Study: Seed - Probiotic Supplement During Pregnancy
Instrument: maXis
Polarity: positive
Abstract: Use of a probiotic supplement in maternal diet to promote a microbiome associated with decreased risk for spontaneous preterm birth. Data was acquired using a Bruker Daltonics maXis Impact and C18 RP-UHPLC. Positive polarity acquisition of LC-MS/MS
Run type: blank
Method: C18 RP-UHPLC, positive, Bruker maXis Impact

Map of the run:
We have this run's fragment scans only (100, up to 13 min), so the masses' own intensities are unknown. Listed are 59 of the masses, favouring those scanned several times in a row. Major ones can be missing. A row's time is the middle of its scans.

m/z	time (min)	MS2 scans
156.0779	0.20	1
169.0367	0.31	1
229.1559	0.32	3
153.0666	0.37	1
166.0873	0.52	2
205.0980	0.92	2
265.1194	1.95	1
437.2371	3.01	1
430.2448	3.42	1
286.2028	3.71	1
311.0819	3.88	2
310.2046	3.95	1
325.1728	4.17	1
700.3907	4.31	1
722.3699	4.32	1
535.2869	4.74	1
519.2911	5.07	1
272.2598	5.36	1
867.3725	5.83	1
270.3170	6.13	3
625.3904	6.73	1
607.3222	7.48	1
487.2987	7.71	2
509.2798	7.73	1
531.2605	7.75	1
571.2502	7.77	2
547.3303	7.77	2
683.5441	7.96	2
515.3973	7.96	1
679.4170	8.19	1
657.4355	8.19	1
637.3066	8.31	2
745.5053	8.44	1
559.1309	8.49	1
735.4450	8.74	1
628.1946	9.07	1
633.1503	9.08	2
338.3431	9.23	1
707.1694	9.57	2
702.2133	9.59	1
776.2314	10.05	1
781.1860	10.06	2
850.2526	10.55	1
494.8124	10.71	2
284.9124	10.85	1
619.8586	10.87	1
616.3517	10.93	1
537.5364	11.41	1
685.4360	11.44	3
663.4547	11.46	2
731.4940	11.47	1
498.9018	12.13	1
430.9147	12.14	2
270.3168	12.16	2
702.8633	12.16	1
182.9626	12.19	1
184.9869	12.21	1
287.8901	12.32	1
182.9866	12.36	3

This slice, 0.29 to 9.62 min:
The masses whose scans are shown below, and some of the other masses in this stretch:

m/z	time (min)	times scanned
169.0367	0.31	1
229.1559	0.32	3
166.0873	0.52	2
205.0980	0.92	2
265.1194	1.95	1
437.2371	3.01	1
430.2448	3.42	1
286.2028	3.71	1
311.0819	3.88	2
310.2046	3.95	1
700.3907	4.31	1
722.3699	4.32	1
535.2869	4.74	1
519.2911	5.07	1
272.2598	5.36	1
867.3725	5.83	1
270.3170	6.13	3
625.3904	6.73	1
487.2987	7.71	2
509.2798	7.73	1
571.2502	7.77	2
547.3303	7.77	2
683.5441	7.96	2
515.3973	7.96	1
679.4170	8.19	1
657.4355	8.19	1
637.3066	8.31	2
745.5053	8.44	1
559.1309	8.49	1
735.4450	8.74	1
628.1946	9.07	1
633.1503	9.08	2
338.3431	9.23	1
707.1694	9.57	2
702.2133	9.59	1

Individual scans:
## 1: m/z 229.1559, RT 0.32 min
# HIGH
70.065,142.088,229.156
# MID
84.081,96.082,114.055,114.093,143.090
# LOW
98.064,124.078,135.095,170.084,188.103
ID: [M]+ of C11H21N2O3; best candidate, uncertain: Tmap, CC(C(=O)N1CCCC1C(=O)[O-])[N+](C)(C)C. Confidence 0.67.
Candidates, with the chance of each:
  0.67 Tmap, CC(C(=O)N1CCCC1C(=O)[O-])[N+](C)(C)C as [M]+
  0.03 C[N+](C)(C)CCC(=O)N1CCCC1C(=O)O as [M]+ (in silico)
  0.30 not listed
Assigned peaks:
  70.065 C4H8N+ loss of C7H13NO3
  84.081 C5H10N+ loss of C6H11NO3
  96.082 C6H10N+ loss of C5H11NO3
  114.055 C5H8NO2+ loss of C6H13NO
  114.093 C6H12NO+ loss of C5H9NO2
  124.078 C7H10NO+ loss of C4H11NO2
  142.088 C7H12NO2+ loss of C4H9NO
  229.156 C11H21N2O3+ (precursor)

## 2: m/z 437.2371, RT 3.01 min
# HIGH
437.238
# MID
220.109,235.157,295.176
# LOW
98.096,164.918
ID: [M+Na]+ of C18H38O10, probably Nonaethylene glycol, OCCOCCOCCOCCOCCOCCOCCOCCOCCO. Confidence 0.88. Class: Organooxygen compounds. This ion alone may not settle the call.
Assigned peaks:
  235.157 C11H23O5+
  295.176 C13H27O7+ loss of C5H11NaO3
  437.238 C18H38NaO10+ (precursor)

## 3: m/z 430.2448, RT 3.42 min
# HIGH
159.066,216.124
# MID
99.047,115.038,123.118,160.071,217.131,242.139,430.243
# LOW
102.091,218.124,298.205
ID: [M+H]+ of C21H35NO8, probably COC(=O)CCC(=O)OCCN1C(C)(C)CC(OC(=O)CCC(=O)OC)CC1(C)C. Confidence 0.78.
Candidates for C21H35NO8 [M+H]+, with the chance of each:
  0.78 COC(=O)CCC(=O)OCCN1C(C)(C)CC(OC(=O)CCC(=O)OC)CC1(C)C
  0.22 not listed
Assigned peaks:
  115.038 C5H7O3+
  123.118 C9H15+
  159.066 C7H11O4+
  216.124 C10H18NO4+
  242.139 C12H20NO4+ loss of C9H16O4
  298.205 C16H28NO4+ loss of C5H8O4
  430.243 C21H36NO8+ (precursor)

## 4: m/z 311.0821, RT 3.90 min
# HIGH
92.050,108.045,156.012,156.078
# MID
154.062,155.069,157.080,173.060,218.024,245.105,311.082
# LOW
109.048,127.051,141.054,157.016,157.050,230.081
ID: [M+H]+ of C12H14N4O4S, probably Sulfadimethoxine, COc1cc(NS(=O)(=O)c2ccc(N)cc2)nc(OC)n1. Confidence 0.79.
Candidates for C12H14N4O4S [M+H]+, with the chance of each:
  0.79 Sulfadimethoxine, COc1cc(NS(=O)(=O)c2ccc(N)cc2)nc(OC)n1
  0.09 sulphamoprine, COc1cc(OC)nc(NS(=O)(=O)c2ccc(N)cc2)n1
  0.05 Sulfadoxine, COc1ncnc(NS(=O)(=O)c2ccc(N)cc2)c1OC
  0.07 not listed
Assigned peaks:
  92.050 C6H6N+
  108.045 C6H6NO+
  154.062 C6H8N3O2+ loss of C6H7NO2S
  156.012 C6H6NO2S+ loss of C6H9N3O2
  156.078 C6H10N3O2+ loss of C6H5NO2S
  218.024 C6H8N3O4S+ loss of C6H7N
  245.105 C12H13N4O2+ loss of H2O2S
  311.082 C12H15N4O4S+ (precursor)

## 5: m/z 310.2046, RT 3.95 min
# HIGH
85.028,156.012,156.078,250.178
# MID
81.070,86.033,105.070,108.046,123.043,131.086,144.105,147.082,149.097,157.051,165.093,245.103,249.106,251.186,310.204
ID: Ion formula probably C17H28NO4+. This scan alone may not settle the call. Confidence 0.84.
Assigned peaks:
  81.070 C6H9+
  85.028 C4H5O2+
  105.070 C8H9+
  108.046 C6H6NO+
  123.043 C7H7O2+ loss of C10H21NO2
  131.086 C10H11+ loss of C7H17NO4
  147.082 C10H11O+ loss of C7H17NO3
  149.097 C10H13O+ loss of C7H15NO3
  157.051 C7H9O4+ loss of C10H19N
  165.093 C10H13O2+ loss of C7H15NO2
  310.204 C17H28NO4+ (precursor)

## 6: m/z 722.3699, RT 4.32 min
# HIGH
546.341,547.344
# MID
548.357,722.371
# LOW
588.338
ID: Ion C35H57NNaO13+, likely [M+Na]+ of C35H57NO13; structure open. This ion alone may not settle the call. Confidence 0.85.
Assigned peaks:
  546.341 C29H49NNaO7+ loss of C6H8O6
  722.371 C35H57NNaO13+ (precursor)

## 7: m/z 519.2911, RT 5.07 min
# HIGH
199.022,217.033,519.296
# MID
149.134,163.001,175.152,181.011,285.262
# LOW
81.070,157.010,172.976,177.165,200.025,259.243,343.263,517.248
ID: [M+Na]+ of C27H44O8; probably Pregnanediol glucuronide, CC(O)C1CCC2C3CCC4CC(OC5OC(C(=O)O)C(O)C(O)C5O)CCC4(C)C3CCC12C or a near isomer. Confidence 0.71.
Assigned peaks:
  149.134 C11H17+
  157.010 C4H6NaO5+
  163.001 C6H4NaO4+
  181.011 C6H6NaO5+
  285.262 C21H33+
  519.296 C27H44NaO8+ (precursor)

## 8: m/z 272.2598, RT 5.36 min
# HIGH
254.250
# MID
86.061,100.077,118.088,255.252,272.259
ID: Ion C16H34NO2+, likely [M+H]+ of C16H33NO2; structure open. Confidence 0.81.
Candidates for C16H33NO2 [M+H]+, with the chance of each:
  0.11 CCCCCCCCCCCCN1CCOC(O)C1 (in silico)
  0.89 not listed
Assigned peaks:
  86.061 C4H8NO+ loss of C12H26O
  100.077 C5H10NO+ loss of C11H24O
  118.088 C5H12NO2+ loss of C11H22
  254.250 C16H32NO+ loss of H2O
  272.259 C16H34NO2+ (precursor)

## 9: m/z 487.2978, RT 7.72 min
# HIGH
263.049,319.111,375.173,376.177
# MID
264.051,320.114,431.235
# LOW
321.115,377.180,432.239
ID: [M+H]+ of C29H43O4P; best candidate, uncertain: CC(C)(C)c1cc2c(c(C(C)(C)C)c1)OP(=O)(O)Oc1c(cc(C(C)(C)C)cc1C(C)(C)C)C2. Confidence 0.58. Class: Organic phosphoric acids and derivatives.
Candidates for C29H43O4P [M+H]+, with the chance of each:
  0.58 CC(C)(C)c1cc2c(c(C(C)(C)C)c1)OP(=O)(O)Oc1c(cc(C(C)(C)C)cc1C(C)(C)C)C2
  0.42 not listed
Assigned peaks:
  319.111 C17H20O4P+ loss of C12H24
  375.173 C21H28O4P+ loss of C8H16
  431.235 C25H36O4P+ loss of C4H8

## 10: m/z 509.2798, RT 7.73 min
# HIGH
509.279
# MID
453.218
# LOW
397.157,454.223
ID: Comes out with scan 9, and the two masses fit one molecule, C29H43O4P, as [M+H]+ there and [M+Na]+ here. [M+Na]+ of C29H43O4P; best candidate, uncertain: CC(C)(C)c1cc2c(c(C(C)(C)C)c1)OP(=O)(O)Oc1c(cc(C(C)(C)C)cc1C(C)(C)C)C2. This ion alone may not settle the call. Confidence 0.53.
Assigned peaks:
  397.157 C21H27NaO4P+ loss of C8H16
  453.218 C25H35NaO4P+ loss of C4H8
  509.279 C29H43NaO4P+ (precursor)

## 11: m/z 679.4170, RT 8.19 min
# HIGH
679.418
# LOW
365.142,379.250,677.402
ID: Ion formula probably C39H60NaO8+.

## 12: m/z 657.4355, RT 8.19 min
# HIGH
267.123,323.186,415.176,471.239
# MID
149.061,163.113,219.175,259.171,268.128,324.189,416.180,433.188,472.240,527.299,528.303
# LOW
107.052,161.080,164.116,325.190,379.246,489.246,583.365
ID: [M+H]+ of C39H60O8; best candidate, uncertain: CC(C)(C)c1cc(CCC(=O)OCC(CO)(CO)COC(=O)CCc2cc(C(C)(C)C)c(O)c(C(C)(C)C)c2)cc(C(C)(C)C)c1O. Confidence 0.65.
Candidates for C39H60O8 [M+H]+, with the chance of each:
  0.65 CC(C)(C)c1cc(CCC(=O)OCC(CO)(CO)COC(=O)CCc2cc(C(C)(C)C)c(O)c(C(C)(C)C)c2)cc(C(C)(C)C)c1O
  0.07 CC(C)(C)c1cc(CCC(=O)OCC(C)(COC(=O)CCc2cc(C(C)(C)C)c(O)c(C(C)(C)C)c2)C(O)O)cc(C(C)(C)C)c1O
  0.28 not listed
Assigned peaks:
  107.052 C7H7O+
  149.061 C9H9O2+
  163.113 C11H15O+
  219.175 C15H23O+
  259.171 C17H23O2+
  267.123 C14H19O5+
  323.186 C18H27O5+
  379.246 C22H35O5+
  415.176 C23H27O7+
  433.188 C23H29O8+
  471.239 C27H35O7+ loss of C12H26O
  489.246 C27H37O8+ loss of C12H24
  527.299 C31H43O7+ loss of C8H18O

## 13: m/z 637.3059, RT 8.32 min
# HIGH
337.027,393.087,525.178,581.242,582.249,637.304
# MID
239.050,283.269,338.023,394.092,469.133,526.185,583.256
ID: Ion formula probably C33H51O8P2+. Confidence 0.58.
Candidates for C33H50O8P2 [M+H]+, with the chance of each:
  0.47 CC(C)(C)c1ccc(OP2(=O)OCC3(CO2)COP(=O)(Oc2ccc(C(C)(C)C)cc2C(C)(C)C)OC3)c(C(C)(C)C)c1
  0.53 not listed
Assigned peaks:
  393.087 C15H23O8P2+
  525.178 C25H35O8P2+ loss of C8H16
  581.242 C29H43O8P2+ loss of C4H8
  583.256 C29H45O8P2+ loss of C4H6
  637.304 C33H51O8P2+ (precursor)

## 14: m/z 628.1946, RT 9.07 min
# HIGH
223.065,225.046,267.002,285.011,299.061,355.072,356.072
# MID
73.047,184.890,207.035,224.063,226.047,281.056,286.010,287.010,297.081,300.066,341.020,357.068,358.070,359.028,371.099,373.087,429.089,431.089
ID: Reads as siloxane background ion. Confidence 0.95.

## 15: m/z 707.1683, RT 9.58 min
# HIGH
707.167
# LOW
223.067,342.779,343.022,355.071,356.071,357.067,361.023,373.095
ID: Reads as siloxane background ion. This scan alone may not settle the call. Confidence 0.93.

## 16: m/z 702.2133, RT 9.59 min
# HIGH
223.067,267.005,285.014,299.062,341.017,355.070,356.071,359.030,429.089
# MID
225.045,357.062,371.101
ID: Reads as siloxane background ion. Confidence 0.95.

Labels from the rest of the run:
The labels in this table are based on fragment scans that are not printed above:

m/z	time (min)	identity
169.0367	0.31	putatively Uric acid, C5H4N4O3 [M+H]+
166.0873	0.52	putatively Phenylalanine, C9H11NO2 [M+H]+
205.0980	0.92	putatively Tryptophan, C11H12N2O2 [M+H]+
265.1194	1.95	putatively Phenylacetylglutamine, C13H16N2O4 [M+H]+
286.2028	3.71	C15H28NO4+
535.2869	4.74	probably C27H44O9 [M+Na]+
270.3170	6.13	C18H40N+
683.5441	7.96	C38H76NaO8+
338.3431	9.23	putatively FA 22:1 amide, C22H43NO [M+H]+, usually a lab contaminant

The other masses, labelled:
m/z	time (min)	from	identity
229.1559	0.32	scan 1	tentatively Tmap, C11H21N2O3 [M]+
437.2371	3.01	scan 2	likely Nonaethylene glycol, C18H38O10 [M+Na]+, usually a lab contaminant
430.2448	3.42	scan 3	likely COC(=O)CCC(=O)OCCN1C(C)(C)CC(OC(=O)CCC(=O)OC)CC1(C)C, C21H35NO8 [M+H]+, usually a lab contaminant
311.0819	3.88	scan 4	likely Sulfadimethoxine, C12H14N4O4S [M+H]+, often an added standard
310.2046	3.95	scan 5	tentatively C17H28NO4+
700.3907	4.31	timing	probably [M+H]+ of the molecule that gives 722.3699 (C35H57NO13)
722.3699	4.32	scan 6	probably C35H57NO13 [M+Na]+
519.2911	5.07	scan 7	likely Pregnanediol glucuronide or an isomer, C27H44O8 [M+Na]+
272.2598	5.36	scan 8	probably C16H33NO2 [M+H]+
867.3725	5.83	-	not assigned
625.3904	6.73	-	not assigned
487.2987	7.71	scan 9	tentatively CC(C)(C)c1cc2c(c(C(C)(C)C)c1)OP(=O)(O)Oc1c(cc(C(C)(C)C)cc1C(C)(C)C)C2, C29H43O4P [M+H]+, usually a lab contaminant
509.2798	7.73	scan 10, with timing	probably [M+Na]+ of the molecule that gives 487.2987 (C29H43O4P), usually a lab contaminant
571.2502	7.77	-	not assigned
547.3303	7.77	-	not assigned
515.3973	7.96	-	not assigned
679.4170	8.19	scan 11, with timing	probably [M+Na]+ of the molecule that gives 657.4355 (C39H60O8), usually a lab contaminant
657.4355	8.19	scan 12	tentatively CC(C)(C)c1cc(CCC(=O)OCC(CO)(CO)COC(=O)CCc2cc(C(C)(C)C)c(O)c(C(C)(C)C)c2)cc(C(C)(C)C)c1O, C39H60O8 [M+H]+, usually a lab contaminant
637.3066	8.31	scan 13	tentatively C33H51O8P2+
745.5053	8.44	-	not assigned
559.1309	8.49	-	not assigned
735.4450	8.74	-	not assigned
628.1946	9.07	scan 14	probably a siloxane background ion
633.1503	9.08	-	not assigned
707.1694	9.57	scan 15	probably a siloxane background ion
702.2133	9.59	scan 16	probably a siloxane background ion

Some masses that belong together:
- At 4.32 min, 2 masses probably come from one molecule, C35H57NO13: 722.3699 [M+Na]+ and 700.3907 [M+H]+.
- At 7.71 min, 2 masses probably come from one molecule, tentatively CC(C)(C)c1cc2c(c(C(C)(C)C)c1)OP(=O)(O)Oc1c(cc(C(C)(C)C)cc1C(C)(C)C)C2 (C29H43O4P), usually a lab contaminant: 487.2987 [M+H]+ and 509.2798 [M+Na]+.
- At 8.19 min, 2 masses probably come from one molecule, tentatively CC(C)(C)c1cc(CCC(=O)OCC(CO)(CO)COC(=O)CCc2cc(C(C)(C)C)c(O)c(C(C)(C)C)c2)cc(C(C)(C)C)c1O (C39H60O8), usually a lab contaminant: 657.4355 [M+H]+ and 679.4170 [M+Na]+.